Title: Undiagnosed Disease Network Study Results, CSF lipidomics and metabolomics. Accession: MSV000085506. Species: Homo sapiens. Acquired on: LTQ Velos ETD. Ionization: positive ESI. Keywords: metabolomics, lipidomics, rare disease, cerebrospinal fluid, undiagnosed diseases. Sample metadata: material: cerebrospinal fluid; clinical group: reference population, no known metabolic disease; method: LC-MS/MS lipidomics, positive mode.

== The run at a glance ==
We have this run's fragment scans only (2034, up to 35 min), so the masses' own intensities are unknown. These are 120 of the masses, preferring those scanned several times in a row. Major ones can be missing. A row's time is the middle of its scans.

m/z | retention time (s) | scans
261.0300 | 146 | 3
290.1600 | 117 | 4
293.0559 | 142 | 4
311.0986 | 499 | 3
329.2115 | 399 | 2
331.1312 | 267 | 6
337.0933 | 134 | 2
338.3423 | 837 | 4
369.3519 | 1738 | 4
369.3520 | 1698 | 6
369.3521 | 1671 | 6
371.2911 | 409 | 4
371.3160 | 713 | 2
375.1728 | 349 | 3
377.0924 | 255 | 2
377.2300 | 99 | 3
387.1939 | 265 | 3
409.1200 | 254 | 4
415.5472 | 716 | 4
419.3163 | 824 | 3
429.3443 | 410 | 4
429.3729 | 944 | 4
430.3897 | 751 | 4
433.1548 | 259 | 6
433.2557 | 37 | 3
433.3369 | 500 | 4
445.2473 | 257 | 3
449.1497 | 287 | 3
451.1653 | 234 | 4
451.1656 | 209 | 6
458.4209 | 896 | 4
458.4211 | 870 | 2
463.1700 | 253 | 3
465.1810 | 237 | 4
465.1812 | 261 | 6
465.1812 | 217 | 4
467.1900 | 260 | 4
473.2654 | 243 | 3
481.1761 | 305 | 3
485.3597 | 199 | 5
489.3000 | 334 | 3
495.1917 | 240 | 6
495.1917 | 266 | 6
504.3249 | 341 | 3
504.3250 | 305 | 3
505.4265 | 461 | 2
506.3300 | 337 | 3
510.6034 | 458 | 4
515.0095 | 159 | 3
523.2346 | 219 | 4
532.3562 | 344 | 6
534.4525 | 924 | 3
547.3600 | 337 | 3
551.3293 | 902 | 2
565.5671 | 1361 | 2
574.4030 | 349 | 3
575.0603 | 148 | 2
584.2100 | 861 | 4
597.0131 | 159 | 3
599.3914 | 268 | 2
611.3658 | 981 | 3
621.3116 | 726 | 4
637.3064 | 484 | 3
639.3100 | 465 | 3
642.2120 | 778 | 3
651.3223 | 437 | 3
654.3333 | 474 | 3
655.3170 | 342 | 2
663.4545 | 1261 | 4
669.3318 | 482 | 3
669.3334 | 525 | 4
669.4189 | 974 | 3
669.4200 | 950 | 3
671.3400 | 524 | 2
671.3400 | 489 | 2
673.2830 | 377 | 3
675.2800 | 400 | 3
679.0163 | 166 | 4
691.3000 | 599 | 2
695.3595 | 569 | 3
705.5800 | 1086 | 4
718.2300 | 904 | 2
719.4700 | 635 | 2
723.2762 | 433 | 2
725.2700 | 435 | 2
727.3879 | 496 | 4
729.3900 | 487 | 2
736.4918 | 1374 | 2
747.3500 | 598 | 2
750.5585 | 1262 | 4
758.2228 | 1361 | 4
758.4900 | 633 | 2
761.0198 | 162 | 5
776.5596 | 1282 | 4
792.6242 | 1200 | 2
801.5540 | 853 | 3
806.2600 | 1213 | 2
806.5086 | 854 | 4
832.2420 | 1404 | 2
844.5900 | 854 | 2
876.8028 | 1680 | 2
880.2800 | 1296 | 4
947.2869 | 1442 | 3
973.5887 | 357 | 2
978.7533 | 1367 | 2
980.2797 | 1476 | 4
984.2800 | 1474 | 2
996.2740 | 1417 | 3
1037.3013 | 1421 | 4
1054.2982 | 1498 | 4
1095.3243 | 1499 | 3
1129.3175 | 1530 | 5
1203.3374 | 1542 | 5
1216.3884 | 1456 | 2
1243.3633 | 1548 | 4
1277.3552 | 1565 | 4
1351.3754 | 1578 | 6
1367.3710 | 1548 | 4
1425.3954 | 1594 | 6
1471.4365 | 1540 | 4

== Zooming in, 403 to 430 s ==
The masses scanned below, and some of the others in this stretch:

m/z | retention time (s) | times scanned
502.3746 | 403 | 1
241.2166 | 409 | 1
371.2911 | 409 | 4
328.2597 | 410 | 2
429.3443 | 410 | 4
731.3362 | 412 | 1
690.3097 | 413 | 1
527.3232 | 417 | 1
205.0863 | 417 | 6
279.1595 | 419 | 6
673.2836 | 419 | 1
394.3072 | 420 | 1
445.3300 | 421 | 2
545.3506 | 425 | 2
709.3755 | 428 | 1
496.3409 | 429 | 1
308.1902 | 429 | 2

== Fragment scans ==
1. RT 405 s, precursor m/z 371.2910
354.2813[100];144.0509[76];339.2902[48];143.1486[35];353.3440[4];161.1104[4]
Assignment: Composition C20H39N2O4+; not identified further. This scan alone may not settle the call. Much of the strong signal is not assigned to this ion.

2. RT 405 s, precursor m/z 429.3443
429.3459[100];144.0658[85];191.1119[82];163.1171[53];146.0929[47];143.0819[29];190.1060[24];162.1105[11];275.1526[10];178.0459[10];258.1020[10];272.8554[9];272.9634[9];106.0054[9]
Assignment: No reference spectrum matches. Formula: undetermined. Low-mass fragments fit 146.0929 C5H12N3O2+, 144.0658 C6H10NO3+, 143.0819 C6H11N2O2+.

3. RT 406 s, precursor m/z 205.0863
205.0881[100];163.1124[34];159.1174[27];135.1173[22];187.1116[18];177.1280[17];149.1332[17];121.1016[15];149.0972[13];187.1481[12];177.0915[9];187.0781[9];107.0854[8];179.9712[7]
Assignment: Best ion formula, uncertain: C12H13O3+. This scan alone may not settle the call.

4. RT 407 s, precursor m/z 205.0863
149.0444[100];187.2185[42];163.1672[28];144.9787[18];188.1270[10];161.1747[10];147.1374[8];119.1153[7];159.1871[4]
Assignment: Best ion formula, uncertain: C12H13O3+. This scan alone may not settle the call. Much of the strong signal is not assigned to this ion.

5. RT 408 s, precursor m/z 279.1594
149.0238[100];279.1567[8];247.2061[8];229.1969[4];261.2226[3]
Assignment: [M+H]+ of C16H22O4; a weak lead is Dibutyl phthalate, CCCCOC(=O)c1ccccc1C(=O)OCCCC or something close to it.
Peak assignments:
- 149.0238: C8H5O3+
- 279.1567: C16H23O4+ precursor

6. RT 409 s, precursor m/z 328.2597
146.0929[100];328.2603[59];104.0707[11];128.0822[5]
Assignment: Ion C17H34N3O3+, likely [M+H]+ of C17H33N3O3; structure open.
Ranked candidates for C17H33N3O3 [M+H]+:
- CCCCCCCCCCCC(=O)NC(=N)N(C)CC(=O)OC (in silico): 0.15
- none of these: 0.85
Peak assignments:
- 104.0707: C4H10NO2+
- 128.0822: C5H10N3O+
- 146.0929: C5H12N3O2+
- 328.2603: C17H34N3O3+ precursor

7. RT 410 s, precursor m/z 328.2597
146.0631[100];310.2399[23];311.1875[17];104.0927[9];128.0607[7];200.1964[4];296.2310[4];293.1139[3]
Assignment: Best ion formula, uncertain: C17H34N3O3+. This scan alone may not settle the call.

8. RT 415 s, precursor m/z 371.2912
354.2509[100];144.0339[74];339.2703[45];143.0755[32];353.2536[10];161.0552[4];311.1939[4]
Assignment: Composition C20H39N2O4+; not identified further. This scan alone may not settle the call. Much of the strong signal is not assigned to this ion.

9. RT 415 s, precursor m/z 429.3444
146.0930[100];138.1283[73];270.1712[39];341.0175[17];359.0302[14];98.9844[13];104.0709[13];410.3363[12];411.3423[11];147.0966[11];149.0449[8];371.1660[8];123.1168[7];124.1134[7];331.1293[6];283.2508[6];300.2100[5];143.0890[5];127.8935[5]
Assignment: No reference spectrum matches. Tentative formulas, best first: C22H45N4O4+, score 0.21. Low-mass fragments fit 149.0449 C5H9O5+, 146.0930 C5H12N3O2+, 138.1283 C9H16N+, 123.1168 C9H15+, 104.0709 C4H10NO2+.

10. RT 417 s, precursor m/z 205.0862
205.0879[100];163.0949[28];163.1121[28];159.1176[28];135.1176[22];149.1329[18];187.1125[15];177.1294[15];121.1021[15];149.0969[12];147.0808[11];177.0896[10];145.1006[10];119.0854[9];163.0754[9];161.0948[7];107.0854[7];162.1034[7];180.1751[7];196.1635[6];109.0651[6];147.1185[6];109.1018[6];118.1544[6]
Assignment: Best ion formula, uncertain: C12H13O3+. This scan alone may not settle the call.

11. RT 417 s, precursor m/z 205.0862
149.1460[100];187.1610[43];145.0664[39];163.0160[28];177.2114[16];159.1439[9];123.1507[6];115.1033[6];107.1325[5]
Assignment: Best ion formula, uncertain: C12H13O3+. This scan alone may not settle the call. Much of the strong signal is not assigned to this ion.

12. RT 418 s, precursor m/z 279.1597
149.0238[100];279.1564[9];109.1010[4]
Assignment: [M+H]+ of C16H22O4; a weak lead is Dibutyl phthalate, CCCCOC(=O)c1ccccc1C(=O)OCCCC or something close to it.
Peak assignments:
- 149.0238: C8H5O3+

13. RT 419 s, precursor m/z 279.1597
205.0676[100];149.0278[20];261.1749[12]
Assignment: Composition C16H23O4+; not identified further. This scan alone may not settle the call. Much of the strong signal is not assigned to this ion.

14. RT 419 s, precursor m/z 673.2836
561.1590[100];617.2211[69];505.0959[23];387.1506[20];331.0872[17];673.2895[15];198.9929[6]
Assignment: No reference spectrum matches. Tentative formulas, best first: C33H46NaO13+, score 0.58. Top candidate: [M+Na]+ of C33H46O13. If C33H46NaO13+: fragments: 617.2211 C29H38NaO13+, 561.1590 C25H30NaO13+, 505.0959 C21H22NaO13+, 387.1506 C14H27O12+, 331.0872 C10H19O12+. Precursor loses C4H8 to 617.2211.

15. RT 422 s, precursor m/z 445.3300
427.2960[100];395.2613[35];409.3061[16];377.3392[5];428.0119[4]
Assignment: Composition C28H45O4+; not identified further. This scan alone may not settle the call. Much of the strong signal is not assigned to this ion.

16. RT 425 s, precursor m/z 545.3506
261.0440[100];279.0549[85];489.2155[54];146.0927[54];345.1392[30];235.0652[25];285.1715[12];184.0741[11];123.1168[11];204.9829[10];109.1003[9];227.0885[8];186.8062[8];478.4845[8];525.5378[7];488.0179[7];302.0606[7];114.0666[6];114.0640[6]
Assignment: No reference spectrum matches. Formula: undetermined. Low-mass fragments fit 146.0927 C5H12N3O2+, 123.1168 C9H15+, 114.0666 C4H8N3O+.

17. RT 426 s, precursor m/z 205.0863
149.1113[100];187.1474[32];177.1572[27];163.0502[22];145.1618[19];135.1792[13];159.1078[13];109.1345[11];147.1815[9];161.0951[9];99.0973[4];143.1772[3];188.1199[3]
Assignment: Best ion formula, uncertain: C12H13O3+. This scan alone may not settle the call. Much of the strong signal is not assigned to this ion.

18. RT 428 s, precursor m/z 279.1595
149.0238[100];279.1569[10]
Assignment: [M+H]+ of C16H22O4; a weak lead is Dibutyl phthalate, CCCCOC(=O)c1ccccc1C(=O)OCCCC or something close to it.
Peak assignments:
- 149.0238: C8H5O3+
- 279.1569: C16H23O4+ precursor

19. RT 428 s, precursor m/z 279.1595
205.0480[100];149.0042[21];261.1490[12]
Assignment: Composition C16H23O4+; not identified further. This scan alone may not settle the call. Much of the strong signal is not assigned to this ion.

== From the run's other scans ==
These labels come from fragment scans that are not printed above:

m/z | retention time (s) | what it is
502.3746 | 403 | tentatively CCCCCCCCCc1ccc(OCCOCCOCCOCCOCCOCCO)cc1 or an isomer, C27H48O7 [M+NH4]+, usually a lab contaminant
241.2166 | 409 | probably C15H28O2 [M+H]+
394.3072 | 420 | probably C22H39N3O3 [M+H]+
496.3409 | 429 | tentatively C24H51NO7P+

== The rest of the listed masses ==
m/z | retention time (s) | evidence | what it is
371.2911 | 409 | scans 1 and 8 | probably C20H39N2O4+ (the spectrum may be mixed)
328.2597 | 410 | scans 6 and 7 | probably C17H33N3O3 [M+H]+
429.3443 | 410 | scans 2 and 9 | unlabelled
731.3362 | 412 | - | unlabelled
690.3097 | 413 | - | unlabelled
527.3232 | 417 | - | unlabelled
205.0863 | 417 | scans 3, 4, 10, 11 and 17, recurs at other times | tentatively C12H13O3+ (perhaps background, or a peak's tail)
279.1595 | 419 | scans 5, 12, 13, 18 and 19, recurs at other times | tentatively Dibutyl phthalate or an isomer, C16H22O4 [M+H]+, usually a lab contaminant (perhaps background, or a peak's tail)
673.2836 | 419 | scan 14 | unlabelled
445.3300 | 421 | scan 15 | probably C28H45O4+ (the spectrum may be mixed)
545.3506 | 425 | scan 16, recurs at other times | unlabelled (perhaps background, or a peak's tail)
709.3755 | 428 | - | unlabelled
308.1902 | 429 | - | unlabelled